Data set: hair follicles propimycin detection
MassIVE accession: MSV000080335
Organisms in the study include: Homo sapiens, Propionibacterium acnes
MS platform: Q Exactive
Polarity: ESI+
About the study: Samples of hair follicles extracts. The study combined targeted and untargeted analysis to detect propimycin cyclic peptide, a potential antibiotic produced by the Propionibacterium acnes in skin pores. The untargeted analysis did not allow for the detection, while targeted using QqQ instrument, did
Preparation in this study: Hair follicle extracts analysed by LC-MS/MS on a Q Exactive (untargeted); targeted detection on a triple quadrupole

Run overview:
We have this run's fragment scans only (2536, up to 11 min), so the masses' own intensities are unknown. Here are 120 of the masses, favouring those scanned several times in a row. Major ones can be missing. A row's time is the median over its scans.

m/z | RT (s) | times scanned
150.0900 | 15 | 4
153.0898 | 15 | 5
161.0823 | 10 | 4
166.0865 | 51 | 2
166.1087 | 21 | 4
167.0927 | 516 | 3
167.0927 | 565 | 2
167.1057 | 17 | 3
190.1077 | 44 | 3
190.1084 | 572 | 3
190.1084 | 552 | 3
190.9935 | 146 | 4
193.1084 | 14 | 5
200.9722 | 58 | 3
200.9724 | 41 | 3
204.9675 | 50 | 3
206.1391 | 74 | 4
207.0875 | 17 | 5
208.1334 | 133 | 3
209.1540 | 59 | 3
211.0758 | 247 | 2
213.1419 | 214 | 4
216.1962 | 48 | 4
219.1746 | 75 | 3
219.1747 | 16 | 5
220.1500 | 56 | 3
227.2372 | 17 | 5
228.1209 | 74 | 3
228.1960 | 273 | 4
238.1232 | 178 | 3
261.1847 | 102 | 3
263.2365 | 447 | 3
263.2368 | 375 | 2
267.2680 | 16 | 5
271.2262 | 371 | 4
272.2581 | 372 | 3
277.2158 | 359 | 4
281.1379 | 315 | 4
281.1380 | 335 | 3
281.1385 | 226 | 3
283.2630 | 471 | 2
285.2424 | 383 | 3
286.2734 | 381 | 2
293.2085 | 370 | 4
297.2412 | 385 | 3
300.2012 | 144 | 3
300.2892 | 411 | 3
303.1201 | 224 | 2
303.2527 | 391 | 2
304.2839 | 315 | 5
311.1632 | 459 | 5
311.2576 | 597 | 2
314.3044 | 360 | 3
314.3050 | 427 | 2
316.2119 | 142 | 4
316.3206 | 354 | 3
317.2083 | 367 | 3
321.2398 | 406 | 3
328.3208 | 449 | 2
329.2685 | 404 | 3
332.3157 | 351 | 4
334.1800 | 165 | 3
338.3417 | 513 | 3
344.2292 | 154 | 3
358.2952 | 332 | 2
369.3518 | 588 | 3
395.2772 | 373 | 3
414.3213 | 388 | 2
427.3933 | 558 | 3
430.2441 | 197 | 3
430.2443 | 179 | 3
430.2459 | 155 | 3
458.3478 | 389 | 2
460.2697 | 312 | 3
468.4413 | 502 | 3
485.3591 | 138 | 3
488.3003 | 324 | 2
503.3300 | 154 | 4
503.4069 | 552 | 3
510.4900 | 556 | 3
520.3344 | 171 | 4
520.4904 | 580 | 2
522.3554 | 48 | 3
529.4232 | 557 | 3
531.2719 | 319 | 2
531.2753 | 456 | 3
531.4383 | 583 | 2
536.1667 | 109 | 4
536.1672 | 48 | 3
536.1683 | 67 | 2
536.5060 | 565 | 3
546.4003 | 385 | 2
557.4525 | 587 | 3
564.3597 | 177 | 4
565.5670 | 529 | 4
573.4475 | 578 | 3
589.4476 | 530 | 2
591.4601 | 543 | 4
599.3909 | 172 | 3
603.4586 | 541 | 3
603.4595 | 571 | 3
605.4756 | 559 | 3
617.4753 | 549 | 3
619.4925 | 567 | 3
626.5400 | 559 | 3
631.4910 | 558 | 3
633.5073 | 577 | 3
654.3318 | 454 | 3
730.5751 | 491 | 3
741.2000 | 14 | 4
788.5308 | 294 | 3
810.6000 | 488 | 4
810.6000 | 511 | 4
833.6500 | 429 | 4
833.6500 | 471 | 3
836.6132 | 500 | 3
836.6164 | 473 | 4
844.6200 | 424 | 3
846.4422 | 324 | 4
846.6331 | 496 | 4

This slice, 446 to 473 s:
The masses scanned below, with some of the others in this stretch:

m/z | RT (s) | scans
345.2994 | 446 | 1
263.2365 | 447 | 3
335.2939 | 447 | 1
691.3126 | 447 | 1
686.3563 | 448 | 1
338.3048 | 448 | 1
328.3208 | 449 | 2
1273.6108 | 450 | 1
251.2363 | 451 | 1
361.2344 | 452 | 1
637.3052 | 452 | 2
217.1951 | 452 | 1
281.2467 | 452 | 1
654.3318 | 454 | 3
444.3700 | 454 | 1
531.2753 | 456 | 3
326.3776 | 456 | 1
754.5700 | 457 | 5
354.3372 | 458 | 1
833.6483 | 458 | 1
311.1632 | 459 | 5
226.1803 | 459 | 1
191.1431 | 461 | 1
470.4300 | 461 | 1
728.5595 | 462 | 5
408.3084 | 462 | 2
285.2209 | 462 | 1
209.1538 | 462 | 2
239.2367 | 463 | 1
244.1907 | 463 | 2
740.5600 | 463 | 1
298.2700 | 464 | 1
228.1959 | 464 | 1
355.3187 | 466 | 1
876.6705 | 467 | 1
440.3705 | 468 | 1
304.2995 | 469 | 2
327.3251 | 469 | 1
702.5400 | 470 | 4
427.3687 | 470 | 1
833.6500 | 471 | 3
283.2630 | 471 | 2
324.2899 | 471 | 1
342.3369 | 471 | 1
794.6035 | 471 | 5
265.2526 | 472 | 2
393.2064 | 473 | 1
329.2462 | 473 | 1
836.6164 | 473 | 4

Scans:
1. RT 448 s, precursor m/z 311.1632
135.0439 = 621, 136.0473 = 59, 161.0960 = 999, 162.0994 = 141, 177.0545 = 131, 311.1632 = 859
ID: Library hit: Avobenzone; C20H22O3; [M+H]+; COc1ccc(C(=O)CC(=O)c2ccc(C(C)(C)C)cc2)cc1.
Peaks: m/z 135.0439 C8H7O2+ methylenedioxybenzyl or methoxybenzoyl; m/z 161.0960 C11H13O+ (piece *C(=O)c1ccc(C(C)(C)C)cc1); m/z 177.0545 C10H9O3+ (piece *C(=O)CC(=O)c1ccc(OC)cc1); m/z 311.1632 precursor

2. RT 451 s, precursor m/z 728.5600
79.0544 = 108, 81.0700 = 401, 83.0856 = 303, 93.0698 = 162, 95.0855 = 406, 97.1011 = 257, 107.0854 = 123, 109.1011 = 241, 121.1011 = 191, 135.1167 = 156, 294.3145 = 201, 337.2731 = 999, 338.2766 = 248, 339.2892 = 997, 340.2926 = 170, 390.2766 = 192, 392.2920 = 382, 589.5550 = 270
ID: Likely formula C41H78NO7P ([M+H]+, ion C41H79NO7P+). Confidence 0.91. Likely class: Glycerophospholipids.
Peaks: m/z 79.0544 C6H7+; m/z 81.0700 C6H9+; m/z 83.0856 C6H11+; m/z 93.0698 C7H9+; m/z 95.0855 C7H11+; m/z 97.1011 C7H13+; m/z 107.0854 C8H11+; m/z 109.1011 C8H13+; m/z 135.1167 C10H15+; m/z 294.3145 C20H40N+; m/z 337.2731 C21H37O3+; m/z 339.2892 C21H39O3+; m/z 392.2920 C20H43NO4P+; m/z 589.5550 C39H73O3+

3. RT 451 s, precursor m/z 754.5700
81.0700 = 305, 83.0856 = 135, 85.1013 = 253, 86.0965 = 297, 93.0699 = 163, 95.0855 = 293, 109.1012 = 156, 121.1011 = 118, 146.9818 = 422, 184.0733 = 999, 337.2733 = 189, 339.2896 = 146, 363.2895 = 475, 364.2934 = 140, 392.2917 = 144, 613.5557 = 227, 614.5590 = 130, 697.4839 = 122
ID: Ion formula C43H81NO7P+; adduct and structure open. Confidence 0.99. Likely class: Glycerophospholipids.
Peaks: m/z 81.0700 C6H9+; m/z 83.0856 C6H11+; m/z 85.1013 C6H13+; m/z 86.0965 C5H12N+; m/z 93.0699 C7H9+; m/z 95.0855 C7H11+; m/z 109.1012 C8H13+; m/z 184.0733 C5H15NO4P+; m/z 337.2733 C21H37O3+; m/z 339.2896 C21H39O3+; m/z 363.2895 C23H39O3+; m/z 392.2917 C20H43NO4P+; m/z 613.5557 C41H73O3+

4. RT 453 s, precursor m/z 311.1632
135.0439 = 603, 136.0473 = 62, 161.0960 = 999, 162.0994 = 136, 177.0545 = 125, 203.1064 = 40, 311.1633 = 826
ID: Neutral formula C20H22O3 ([M+H]+); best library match Avobenzone, SMILES COc1ccc(C(=O)CC(=O)c2ccc(C(C)(C)C)cc2)cc1. A positional isomer or stereoisomer could give the same spectrum. Belongs to Phenylpropanoids and polyketides / Linear 1,3-diarylpropanoids.
Peaks: m/z 135.0439 C8H7O2+ methylenedioxybenzyl or methoxybenzoyl; m/z 161.0960 C11H13O+ (piece *C(=O)c1ccc(C(C)(C)C)cc1); m/z 177.0545 C10H9O3+ (piece *C(=O)CC(=O)c1ccc(OC)cc1); m/z 203.1064 C13H15O2+ (piece *C(=O)CC(=O)c1ccc(C(C)(C)C)cc1); m/z 311.1633 precursor

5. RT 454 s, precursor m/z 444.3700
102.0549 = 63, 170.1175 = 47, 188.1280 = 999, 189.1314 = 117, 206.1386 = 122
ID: Likely formula C25H49NO5 ([M+H]+, ion C25H50NO5+). Confidence 0.98. Likely class: Fatty Acyls.
Structure candidates for C25H49NO5 [M+H]+, most likely first: CCCCCCCCCCCCCCCC(=O)OCCCNC(=O)C(O)C(C)(C)CO (in silico): 0.21; CCCCCCCCCCCCCCCC(=O)OCC(C)(C)C(O)C(=O)NCCCO: 0.06; something else: 0.73
Peaks: m/z 102.0549 C4H8NO2+; m/z 170.1175 C9H16NO2+; m/z 188.1280 C9H18NO3+; m/z 206.1386 C9H20NO4+

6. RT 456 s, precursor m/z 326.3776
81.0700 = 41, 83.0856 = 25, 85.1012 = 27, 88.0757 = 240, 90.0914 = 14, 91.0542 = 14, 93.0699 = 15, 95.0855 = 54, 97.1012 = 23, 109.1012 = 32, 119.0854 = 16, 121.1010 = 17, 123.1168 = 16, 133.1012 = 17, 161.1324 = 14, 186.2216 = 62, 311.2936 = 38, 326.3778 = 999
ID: Ion formula probably C22H48N+. This scan alone may not settle the call.

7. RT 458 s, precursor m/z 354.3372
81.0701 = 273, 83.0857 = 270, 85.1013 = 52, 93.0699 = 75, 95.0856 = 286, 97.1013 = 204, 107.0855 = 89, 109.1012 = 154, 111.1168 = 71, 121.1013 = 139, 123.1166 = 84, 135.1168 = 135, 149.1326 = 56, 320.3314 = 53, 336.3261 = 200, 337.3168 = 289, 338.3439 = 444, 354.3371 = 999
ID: Ion formula probably C22H44NO2+. This scan alone may not settle the call. Confidence 0.65.
Peaks: m/z 81.0701 C6H9+; m/z 83.0857 C6H11+; m/z 85.1013 C6H13+; m/z 93.0699 C7H9+; m/z 95.0856 C7H11+; m/z 97.1013 C7H13+; m/z 107.0855 C8H11+; m/z 109.1012 C8H13+; m/z 111.1168 C8H15+; m/z 135.1168 C10H15+; m/z 149.1326 C11H17+; m/z 336.3261 C22H42NO+ loss of H2O; m/z 354.3371 precursor

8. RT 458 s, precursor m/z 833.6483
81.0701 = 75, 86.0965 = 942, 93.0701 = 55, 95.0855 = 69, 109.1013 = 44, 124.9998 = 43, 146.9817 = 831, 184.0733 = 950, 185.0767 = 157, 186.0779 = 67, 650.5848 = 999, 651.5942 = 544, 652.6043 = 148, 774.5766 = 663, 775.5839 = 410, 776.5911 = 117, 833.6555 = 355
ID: Ion formula C47H91N2NaO6P+; adduct and structure open. Confidence 0.99. Likely class: Sphingolipids.
Peaks: m/z 81.0701 C6H9+; m/z 86.0965 C5H12N+; m/z 93.0701 C7H9+; m/z 95.0855 C7H11+; m/z 109.1013 C8H13+; m/z 146.9817 C2H5NaO4P+; m/z 774.5766 C44H82NNaO6P+ loss of C3H9N; m/z 775.5839 C44H83NNaO6P+•; m/z 776.5911 C44H84NNaO6P+ loss of C3H7N; m/z 833.6555 precursor

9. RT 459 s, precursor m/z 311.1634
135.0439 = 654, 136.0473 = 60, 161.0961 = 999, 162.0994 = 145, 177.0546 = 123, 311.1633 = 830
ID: [M+H]+ of Avobenzone (C20H22O3); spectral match. c1(C(=O)CC(=O)c2ccc(C(C)(C)C)cc2)ccc(OC)cc1 No standard was run, so an isomer is possible.
Peaks: m/z 135.0439 C8H7O2+ methylenedioxybenzyl or methoxybenzoyl; m/z 161.0961 C11H13O+ (piece *C(=O)c1ccc(C(C)(C)C)cc1); m/z 177.0546 C10H9O3+ (piece *C(=O)CC(=O)c1ccc(OC)cc1); m/z 311.1633 precursor

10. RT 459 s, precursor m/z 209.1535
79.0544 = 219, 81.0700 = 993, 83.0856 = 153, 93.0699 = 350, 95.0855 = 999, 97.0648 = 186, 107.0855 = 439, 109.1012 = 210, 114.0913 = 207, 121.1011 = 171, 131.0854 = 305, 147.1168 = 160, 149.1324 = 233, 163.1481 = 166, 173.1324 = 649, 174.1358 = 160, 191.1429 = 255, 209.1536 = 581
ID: Ion formula C13H21O2+; adduct and structure open. Confidence 1.00.
Peaks: m/z 79.0544 C6H7+; m/z 81.0700 C6H9+; m/z 83.0856 C6H11+; m/z 93.0699 C7H9+; m/z 95.0855 C7H11+; m/z 97.0648 C6H9O+; m/z 107.0855 C8H11+; m/z 109.1012 C8H13+; m/z 131.0854 C10H11+; m/z 147.1168 C11H15+ loss of C2H6O2; m/z 149.1324 C11H17+ loss of C2H4O2; m/z 163.1481 C12H19+ loss of CH2O2; m/z 173.1324 C13H17+ loss of 2 H2O; m/z 191.1429 C13H19O+ loss of H2O; m/z 209.1536 precursor

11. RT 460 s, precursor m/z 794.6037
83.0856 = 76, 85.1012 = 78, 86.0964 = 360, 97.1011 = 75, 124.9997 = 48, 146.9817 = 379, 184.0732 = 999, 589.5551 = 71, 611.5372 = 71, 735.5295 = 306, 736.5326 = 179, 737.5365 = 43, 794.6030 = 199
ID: Ion formula C44H86NNaO7P+; adduct and structure open. Confidence 0.93. Likely class: Glycerophospholipids.
Peaks: m/z 83.0856 C6H11+; m/z 85.1012 C6H13+; m/z 86.0964 C5H12N+; m/z 97.1011 C7H13+; m/z 146.9817 C2H5NaO4P+; m/z 735.5295 C41H77NaO7P+ loss of C3H9N; m/z 794.6030 precursor

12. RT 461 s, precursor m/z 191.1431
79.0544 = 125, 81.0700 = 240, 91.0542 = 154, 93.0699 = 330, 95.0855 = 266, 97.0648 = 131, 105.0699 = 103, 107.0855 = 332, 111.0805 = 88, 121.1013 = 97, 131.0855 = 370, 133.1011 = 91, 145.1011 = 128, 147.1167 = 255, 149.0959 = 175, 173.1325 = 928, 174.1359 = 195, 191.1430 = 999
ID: Ion formula C13H19O+; adduct and structure open. Confidence 1.00.
Peaks: m/z 79.0544 C6H7+; m/z 81.0700 C6H9+; m/z 91.0542 C7H7+; m/z 93.0699 C7H9+ loss of C6H10O; m/z 95.0855 C7H11+ loss of C6H8O; m/z 97.0648 C6H9O+ loss of C7H10; m/z 105.0699 C8H9+ loss of C5H10O; m/z 107.0855 C8H11+ loss of C5H8O; m/z 111.0805 C7H11O+ loss of C6H8; m/z 131.0855 C10H11+ loss of C3H8O; m/z 133.1011 C10H13+ loss of C3H6O; m/z 145.1011 C11H13+ loss of C2H6O; m/z 147.1167 C11H15+ loss of C2H4O; m/z 149.0959 C10H13O+ loss of C3H6; m/z 173.1325 C13H17+ loss of H2O; m/z 191.1430 precursor

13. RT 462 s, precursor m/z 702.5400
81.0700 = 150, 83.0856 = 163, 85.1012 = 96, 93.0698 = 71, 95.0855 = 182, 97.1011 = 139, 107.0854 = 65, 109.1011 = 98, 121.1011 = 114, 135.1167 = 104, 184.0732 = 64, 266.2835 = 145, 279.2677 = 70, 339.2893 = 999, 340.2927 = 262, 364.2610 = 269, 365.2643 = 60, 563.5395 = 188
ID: Ion formula C39H77NO7P+; adduct and structure open. Confidence 1.00. Likely class: Glycerophospholipids.
Peaks: m/z 81.0700 C6H9+; m/z 83.0856 C6H11+; m/z 85.1012 C6H13+; m/z 93.0698 C7H9+; m/z 95.0855 C7H11+; m/z 97.1011 C7H13+; m/z 107.0854 C8H11+; m/z 109.1011 C8H13+; m/z 135.1167 C10H15+; m/z 184.0732 C5H15NO4P+; m/z 266.2835 C18H36N+; m/z 279.2677 C19H35O+; m/z 339.2893 C21H39O3+; m/z 563.5395 C37H71O3+

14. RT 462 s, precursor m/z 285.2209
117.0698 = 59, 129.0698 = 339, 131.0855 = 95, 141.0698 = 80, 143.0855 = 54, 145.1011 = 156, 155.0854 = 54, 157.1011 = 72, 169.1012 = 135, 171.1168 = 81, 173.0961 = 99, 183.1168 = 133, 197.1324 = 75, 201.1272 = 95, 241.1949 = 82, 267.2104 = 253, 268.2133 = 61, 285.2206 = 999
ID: Ion formula C20H29O+; adduct and structure open. Confidence 1.00.
Peaks: m/z 117.0698 C9H9+; m/z 129.0698 C10H9+; m/z 131.0855 C10H11+; m/z 141.0698 C11H9+; m/z 143.0855 C11H11+; m/z 145.1011 C11H13+; m/z 155.0854 C12H11+; m/z 157.1011 C12H13+; m/z 169.1012 C13H13+; m/z 171.1168 C13H15+; m/z 173.0961 C12H13O+; m/z 183.1168 C14H15+; m/z 197.1324 C15H17+ loss of C5H12O; m/z 201.1272 C14H17O+ loss of C6H12; m/z 241.1949 C18H25+ loss of C2H4O; m/z 267.2104 C20H27+ loss of H2O; m/z 285.2206 precursor

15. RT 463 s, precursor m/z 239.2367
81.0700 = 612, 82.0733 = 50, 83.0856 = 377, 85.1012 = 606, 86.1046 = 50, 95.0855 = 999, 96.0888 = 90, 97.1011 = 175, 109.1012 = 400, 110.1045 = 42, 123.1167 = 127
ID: Ion formula C16H31O+; adduct and structure open. Confidence 1.00. Likely class: Fatty Acyls.
Peaks: m/z 81.0700 C6H9+; m/z 83.0856 C6H11+; m/z 85.1012 C6H13+; m/z 95.0855 C7H11+; m/z 97.1011 C7H13+; m/z 109.1012 C8H13+

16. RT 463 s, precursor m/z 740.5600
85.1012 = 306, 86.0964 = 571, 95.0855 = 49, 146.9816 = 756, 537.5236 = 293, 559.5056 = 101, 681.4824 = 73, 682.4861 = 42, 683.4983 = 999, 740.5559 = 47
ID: By mass alone: 86.0964 C5H12N+, 85.1012 C6H13+. Tentative formulas, best first: C40H80NNaO7P+, score 0.09.

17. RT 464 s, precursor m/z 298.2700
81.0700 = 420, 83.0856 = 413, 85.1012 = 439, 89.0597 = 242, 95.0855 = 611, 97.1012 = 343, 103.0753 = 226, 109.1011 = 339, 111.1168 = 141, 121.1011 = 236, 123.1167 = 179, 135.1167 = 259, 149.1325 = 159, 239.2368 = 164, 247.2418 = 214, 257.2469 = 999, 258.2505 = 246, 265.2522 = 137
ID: By mass alone: 97.1012 C7H13+, 95.0855 C7H11+, 89.0597 C4H9O2+, 85.1012 C6H13+, 83.0856 C6H11+, 81.0700 C6H9+. Possible markers: 89.0597 (polyethylene glycol unit).

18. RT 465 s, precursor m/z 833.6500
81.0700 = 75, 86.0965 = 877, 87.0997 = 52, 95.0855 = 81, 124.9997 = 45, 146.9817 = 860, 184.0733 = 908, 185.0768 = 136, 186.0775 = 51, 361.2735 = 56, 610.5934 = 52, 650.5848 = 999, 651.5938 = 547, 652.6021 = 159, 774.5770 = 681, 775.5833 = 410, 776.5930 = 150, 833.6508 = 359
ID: Ion formula C47H91N2NaO6P+; adduct and structure open. Confidence 0.99. Likely class: Sphingolipids.
Peaks: m/z 81.0700 C6H9+; m/z 86.0965 C5H12N+; m/z 95.0855 C7H11+; m/z 146.9817 C2H5NaO4P+; m/z 774.5770 C44H82NNaO6P+ loss of C3H9N; m/z 775.5833 C44H83NNaO6P+•; m/z 776.5930 C44H84NNaO6P+ loss of C3H7N; m/z 833.6508 precursor

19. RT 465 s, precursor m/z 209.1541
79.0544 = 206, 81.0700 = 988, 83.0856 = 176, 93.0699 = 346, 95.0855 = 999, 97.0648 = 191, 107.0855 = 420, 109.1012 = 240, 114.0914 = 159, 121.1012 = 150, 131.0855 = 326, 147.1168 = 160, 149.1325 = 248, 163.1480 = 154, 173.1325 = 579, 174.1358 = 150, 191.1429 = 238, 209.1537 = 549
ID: Ion formula C13H21O2+; adduct and structure open. Confidence 1.00.
Peaks: m/z 79.0544 C6H7+; m/z 81.0700 C6H9+; m/z 83.0856 C6H11+; m/z 93.0699 C7H9+; m/z 95.0855 C7H11+; m/z 97.0648 C6H9O+; m/z 107.0855 C8H11+; m/z 109.1012 C8H13+; m/z 131.0855 C10H11+; m/z 147.1168 C11H15+ loss of C2H6O2; m/z 149.1325 C11H17+ loss of C2H4O2; m/z 163.1480 C12H19+ loss of CH2O2; m/z 173.1325 C13H17+ loss of 2 H2O; m/z 191.1429 C13H19O+ loss of H2O; m/z 209.1537 precursor

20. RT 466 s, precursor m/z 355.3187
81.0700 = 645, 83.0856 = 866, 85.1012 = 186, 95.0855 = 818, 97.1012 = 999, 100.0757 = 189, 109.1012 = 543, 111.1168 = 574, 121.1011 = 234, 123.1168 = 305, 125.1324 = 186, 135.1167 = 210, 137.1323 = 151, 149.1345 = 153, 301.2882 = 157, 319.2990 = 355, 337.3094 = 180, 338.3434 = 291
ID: Ion formula C22H43O3+; adduct and structure open. Confidence 0.99.
Peaks: m/z 81.0700 C6H9+; m/z 83.0856 C6H11+; m/z 85.1012 C6H13+; m/z 95.0855 C7H11+; m/z 97.1012 C7H13+; m/z 109.1012 C8H13+; m/z 111.1168 C8H15+; m/z 125.1324 C9H17+; m/z 135.1167 C10H15+; m/z 137.1323 C10H17+; m/z 301.2882 C22H37+ loss of 3 H2O; m/z 319.2990 C22H39O+ loss of 2 H2O; m/z 337.3094 C22H41O2+ loss of H2O

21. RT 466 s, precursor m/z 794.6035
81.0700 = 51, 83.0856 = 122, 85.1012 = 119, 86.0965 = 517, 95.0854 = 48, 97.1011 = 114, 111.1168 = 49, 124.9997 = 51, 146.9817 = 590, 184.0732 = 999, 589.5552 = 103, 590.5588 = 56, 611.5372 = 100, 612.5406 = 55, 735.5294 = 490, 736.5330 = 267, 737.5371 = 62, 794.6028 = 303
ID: Ion formula C44H86NNaO7P+; adduct and structure open. Confidence 0.93. Likely class: Glycerophospholipids.
Peaks: m/z 81.0700 C6H9+; m/z 83.0856 C6H11+; m/z 85.1012 C6H13+; m/z 86.0965 C5H12N+; m/z 95.0854 C7H11+; m/z 97.1011 C7H13+; m/z 111.1168 C8H15+; m/z 146.9817 C2H5NaO4P+; m/z 735.5294 C41H77NaO7P+ loss of C3H9N; m/z 794.6028 precursor

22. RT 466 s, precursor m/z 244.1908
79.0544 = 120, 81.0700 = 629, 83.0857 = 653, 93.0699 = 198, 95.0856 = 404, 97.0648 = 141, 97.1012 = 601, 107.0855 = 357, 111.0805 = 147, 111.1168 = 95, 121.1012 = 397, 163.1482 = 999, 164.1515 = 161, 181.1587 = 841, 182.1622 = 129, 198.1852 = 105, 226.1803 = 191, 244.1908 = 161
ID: Ion formula C13H26NO3+; adduct and structure open. Confidence 1.00.
Peaks: m/z 79.0544 C6H7+; m/z 81.0700 C6H9+; m/z 83.0857 C6H11+; m/z 93.0699 C7H9+; m/z 95.0856 C7H11+; m/z 97.0648 C6H9O+; m/z 97.1012 C7H13+; m/z 107.0855 C8H11+; m/z 111.0805 C7H11O+; m/z 111.1168 C8H15+; m/z 163.1482 C12H19+; m/z 181.1587 C12H21O+ loss of CH5NO2; m/z 198.1852 C12H24NO+ loss of CH2O2; m/z 226.1803 C13H24NO2+ loss of H2O; m/z 244.1908 precursor

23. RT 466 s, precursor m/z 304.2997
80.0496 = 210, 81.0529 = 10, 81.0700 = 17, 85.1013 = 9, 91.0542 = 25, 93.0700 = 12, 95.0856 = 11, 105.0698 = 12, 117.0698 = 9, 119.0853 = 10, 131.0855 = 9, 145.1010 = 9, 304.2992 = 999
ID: Cetylpyridinium, CCCCCCCCCCCCCCCC[n+]1ccccc1 or a close isomer (C21H38N, [M]+). Confidence 0.91. Likely class: Pyridines and derivatives.
Peaks: m/z 80.0496 C5H6N+; m/z 81.0700 C6H9+; m/z 85.1013 C6H13+; m/z 91.0542 C7H7+; m/z 93.0700 C7H9+; m/z 95.0856 C7H11+; m/z 105.0698 C8H9+; m/z 117.0698 C9H9+; m/z 119.0853 C9H11+; m/z 131.0855 C10H11+; m/z 145.1010 C11H13+; m/z 304.2992 precursor

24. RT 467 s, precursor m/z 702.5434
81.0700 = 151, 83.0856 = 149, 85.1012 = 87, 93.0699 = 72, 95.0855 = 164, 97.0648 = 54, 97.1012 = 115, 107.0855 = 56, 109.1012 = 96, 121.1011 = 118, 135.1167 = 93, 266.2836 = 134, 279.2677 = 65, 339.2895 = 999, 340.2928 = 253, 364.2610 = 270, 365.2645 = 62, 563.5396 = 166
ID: Ion formula C39H77NO7P+; adduct and structure open. Confidence 1.00. Likely class: Glycerophospholipids.
Peaks: m/z 81.0700 C6H9+; m/z 83.0856 C6H11+; m/z 85.1012 C6H13+; m/z 93.0699 C7H9+; m/z 95.0855 C7H11+; m/z 97.0648 C6H9O+; m/z 97.1012 C7H13+; m/z 107.0855 C8H11+; m/z 109.1012 C8H13+; m/z 135.1167 C10H15+; m/z 266.2836 C18H36N+; m/z 279.2677 C19H35O+; m/z 339.2895 C21H39O3+; m/z 563.5396 C37H71O3+

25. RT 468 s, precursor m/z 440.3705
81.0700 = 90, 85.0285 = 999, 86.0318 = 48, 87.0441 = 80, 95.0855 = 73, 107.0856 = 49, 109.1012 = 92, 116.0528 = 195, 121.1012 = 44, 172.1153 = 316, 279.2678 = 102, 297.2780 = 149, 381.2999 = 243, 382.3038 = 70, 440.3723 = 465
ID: Ion formula C26H50NO4+; adduct and structure open. Confidence 0.96. Likely class: Fatty Acyls.
Peaks: m/z 81.0700 C6H9+; m/z 85.0285 C4H5O2+; m/z 87.0441 C4H7O2+; m/z 95.0855 C7H11+; m/z 107.0856 C8H11+; m/z 109.1012 C8H13+; m/z 279.2678 C19H35O+; m/z 297.2780 C19H37O2+; m/z 381.2999 C23H41O4+ loss of C3H9N; m/z 440.3723 precursor

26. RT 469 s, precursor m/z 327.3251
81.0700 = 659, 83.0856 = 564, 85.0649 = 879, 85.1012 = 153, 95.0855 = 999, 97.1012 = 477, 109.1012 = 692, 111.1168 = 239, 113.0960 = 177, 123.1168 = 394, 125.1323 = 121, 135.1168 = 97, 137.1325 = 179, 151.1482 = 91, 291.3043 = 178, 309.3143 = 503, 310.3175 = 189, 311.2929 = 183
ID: Likely formula C21H42O2 ([M+H]+, ion C21H43O2+). Confidence 0.97.
Peaks: m/z 81.0700 C6H9+; m/z 83.0856 C6H11+; m/z 85.0649 C5H9O+; m/z 85.1012 C6H13+; m/z 95.0855 C7H11+; m/z 97.1012 C7H13+; m/z 109.1012 C8H13+; m/z 111.1168 C8H15+; m/z 113.0960 C7H13O+; m/z 125.1323 C9H17+; m/z 135.1168 C10H15+; m/z 137.1325 C10H17+; m/z 151.1482 C11H19+; m/z 291.3043 C21H39+ loss of 2 H2O; m/z 309.3143 C21H41O+ loss of H2O; m/z 311.2929 C20H39O2+ loss of CH4

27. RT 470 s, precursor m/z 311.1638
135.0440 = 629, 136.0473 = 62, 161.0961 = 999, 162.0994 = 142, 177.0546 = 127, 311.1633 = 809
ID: Avobenzone, C20H22O3, [M+H]+, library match (level 2). SMILES COc1ccc(C(=O)CC(=O)c2ccc(C(C)(C)C)cc2)cc1 Stereochemistry is not determined.
Peaks: m/z 135.0440 C8H7O2+ methylenedioxybenzyl or methoxybenzoyl; m/z 161.0961 C11H13O+ (piece *C(=O)c1ccc(C(C)(C)C)cc1); m/z 177.0546 C10H9O3+ (piece *C(=O)CC(=O)c1ccc(OC)cc1); m/z 311.1633 precursor

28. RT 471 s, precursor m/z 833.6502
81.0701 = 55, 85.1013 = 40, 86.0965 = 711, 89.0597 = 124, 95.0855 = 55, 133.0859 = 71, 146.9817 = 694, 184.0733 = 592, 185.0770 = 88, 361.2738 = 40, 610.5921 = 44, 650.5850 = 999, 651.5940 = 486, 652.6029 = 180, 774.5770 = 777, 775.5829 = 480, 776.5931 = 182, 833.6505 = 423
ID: Likely formula C47H91N2O6P ([M+Na]+, ion C47H91N2NaO6P+). Confidence 0.95.
Peaks: m/z 81.0701 C6H9+; m/z 85.1013 C6H13+; m/z 86.0965 C5H12N+; m/z 95.0855 C7H11+; m/z 146.9817 C2H5NaO4P+; m/z 774.5770 C44H82NNaO6P+ loss of C3H9N; m/z 775.5829 C44H83NNaO6P+•; m/z 776.5931 C44H84NNaO6P+ loss of C3H7N; m/z 833.6505 precursor

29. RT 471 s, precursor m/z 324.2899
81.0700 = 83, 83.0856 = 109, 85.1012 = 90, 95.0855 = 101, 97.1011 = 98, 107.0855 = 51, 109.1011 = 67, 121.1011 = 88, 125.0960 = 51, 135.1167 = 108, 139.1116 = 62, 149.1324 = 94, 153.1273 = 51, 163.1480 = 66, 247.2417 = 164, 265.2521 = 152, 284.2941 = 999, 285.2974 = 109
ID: Ion formula C20H38NO2+; adduct and structure open. Confidence 0.96.
Peaks: m/z 81.0700 C6H9+; m/z 83.0856 C6H11+; m/z 85.1012 C6H13+; m/z 95.0855 C7H11+; m/z 97.1011 C7H13+; m/z 107.0855 C8H11+; m/z 109.1011 C8H13+; m/z 125.0960 C8H13O+; m/z 135.1167 C10H15+; m/z 139.1116 C9H15O+; m/z 149.1324 C11H17+; m/z 153.1273 C10H17O+; m/z 163.1480 C12H19+; m/z 247.2417 C18H31+ loss of C2H7NO2; m/z 265.2521 C18H33O+ loss of C2H5NO

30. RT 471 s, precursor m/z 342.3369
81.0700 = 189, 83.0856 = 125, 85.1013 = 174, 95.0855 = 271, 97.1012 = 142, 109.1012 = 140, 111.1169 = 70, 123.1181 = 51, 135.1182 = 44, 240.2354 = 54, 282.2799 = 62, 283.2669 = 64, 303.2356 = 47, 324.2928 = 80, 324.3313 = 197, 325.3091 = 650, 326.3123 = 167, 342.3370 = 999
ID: Ion formula C21H44NO2+; adduct and structure open. Confidence 1.00. Likely class: Organonitrogen compounds.
Peaks: m/z 81.0700 C6H9+; m/z 83.0856 C6H11+; m/z 85.1013 C6H13+; m/z 95.0855 C7H11+; m/z 97.1012 C7H13+; m/z 109.1012 C8H13+; m/z 111.1169 C8H15+; m/z 282.2799 C18H36NO+ loss of C3H8O; m/z 325.3091 C21H41O2+ loss of NH3; m/z 342.3370 precursor

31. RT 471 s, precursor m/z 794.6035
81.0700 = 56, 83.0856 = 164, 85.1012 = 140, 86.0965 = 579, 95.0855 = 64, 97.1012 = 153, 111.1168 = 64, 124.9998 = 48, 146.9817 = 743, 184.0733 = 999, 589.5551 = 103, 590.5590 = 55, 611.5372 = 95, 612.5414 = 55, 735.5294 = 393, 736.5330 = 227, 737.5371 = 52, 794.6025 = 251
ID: Ion formula C44H86NNaO7P+; adduct and structure open. Confidence 0.93. Likely class: Glycerophospholipids.
Peaks: m/z 81.0700 C6H9+; m/z 83.0856 C6H11+; m/z 85.1012 C6H13+; m/z 86.0965 C5H12N+; m/z 95.0855 C7H11+; m/z 97.1012 C7H13+; m/z 111.1168 C8H15+; m/z 146.9817 C2H5NaO4P+; m/z 735.5294 C41H77NaO7P+ loss of C3H9N; m/z 794.6025 precursor

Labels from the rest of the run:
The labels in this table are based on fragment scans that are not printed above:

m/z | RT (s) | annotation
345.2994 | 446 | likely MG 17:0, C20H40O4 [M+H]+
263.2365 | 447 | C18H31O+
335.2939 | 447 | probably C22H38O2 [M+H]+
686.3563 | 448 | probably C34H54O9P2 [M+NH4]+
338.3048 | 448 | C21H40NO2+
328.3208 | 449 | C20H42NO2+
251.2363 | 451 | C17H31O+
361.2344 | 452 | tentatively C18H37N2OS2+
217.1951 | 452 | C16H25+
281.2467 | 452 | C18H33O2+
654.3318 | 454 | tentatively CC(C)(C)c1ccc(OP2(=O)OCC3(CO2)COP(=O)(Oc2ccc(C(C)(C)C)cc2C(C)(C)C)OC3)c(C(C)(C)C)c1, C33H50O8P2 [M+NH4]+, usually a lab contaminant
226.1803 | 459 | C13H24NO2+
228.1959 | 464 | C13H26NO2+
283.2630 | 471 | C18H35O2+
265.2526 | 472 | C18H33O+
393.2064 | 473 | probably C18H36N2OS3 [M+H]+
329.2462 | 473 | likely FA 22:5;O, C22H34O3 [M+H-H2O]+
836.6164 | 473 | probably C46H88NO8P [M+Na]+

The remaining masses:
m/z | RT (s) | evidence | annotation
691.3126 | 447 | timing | probably [M+Na]+ of the molecule that gives 686.3563 (C34H54O9P2)
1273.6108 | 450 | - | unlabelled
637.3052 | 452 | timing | probably [M+H]+ of the molecule that gives 654.3318 (C33H50O8P2), usually a lab contaminant
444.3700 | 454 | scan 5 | probably C25H49NO5 [M+H]+
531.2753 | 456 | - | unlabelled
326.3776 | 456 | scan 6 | tentatively C22H48N+
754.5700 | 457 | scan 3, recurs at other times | C43H81NO7P+ (perhaps background, or a peak's tail)
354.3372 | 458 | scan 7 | tentatively C22H44NO2+
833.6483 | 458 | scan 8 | C47H91N2NaO6P+
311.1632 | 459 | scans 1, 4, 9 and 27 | putatively Avobenzone, C20H22O3 [M+H]+
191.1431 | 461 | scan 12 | C13H19O+
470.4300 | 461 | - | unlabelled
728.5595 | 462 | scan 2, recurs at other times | probably C41H78NO7P [M+H]+ (perhaps background, or a peak's tail)
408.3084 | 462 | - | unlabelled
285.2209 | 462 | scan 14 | C20H29O+
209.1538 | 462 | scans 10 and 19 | C13H21O2+
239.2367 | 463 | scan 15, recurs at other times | C16H31O+ (perhaps background, or a peak's tail)
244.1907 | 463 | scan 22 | C13H26NO3+
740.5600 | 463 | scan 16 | unlabelled
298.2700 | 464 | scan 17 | unlabelled
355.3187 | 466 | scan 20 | C22H43O3+
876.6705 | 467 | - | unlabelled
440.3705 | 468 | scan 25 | C26H50NO4+
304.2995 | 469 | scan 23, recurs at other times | Cetylpyridinium or an isomer, C21H38N [M]+, usually a lab contaminant (perhaps background, or a peak's tail)
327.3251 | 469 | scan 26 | probably C21H42O2 [M+H]+
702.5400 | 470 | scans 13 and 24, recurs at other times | C39H77NO7P+ (perhaps background, or a peak's tail)
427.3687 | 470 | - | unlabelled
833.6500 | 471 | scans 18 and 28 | probably C47H91N2O6P [M+Na]+
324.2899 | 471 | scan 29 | C20H38NO2+
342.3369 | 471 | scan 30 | C21H44NO2+
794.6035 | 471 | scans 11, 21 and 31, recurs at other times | C44H86NNaO7P+ (perhaps background, or a peak's tail)

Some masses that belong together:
- At 448 s, 2 masses probably come from one molecule, C34H54O9P2: 686.3563 [M+NH4]+ and 691.3126 [M+Na]+.
- At 454 s, 2 masses probably come from one molecule, tentatively CC(C)(C)c1ccc(OP2(=O)OCC3(CO2)COP(=O)(Oc2ccc(C(C)(C)C)cc2C(C)(C)C)OC3)c(C(C)(C)C)c1 (C33H50O8P2), usually a lab contaminant: 654.3318 [M+NH4]+ and 637.3052 [M+H]+.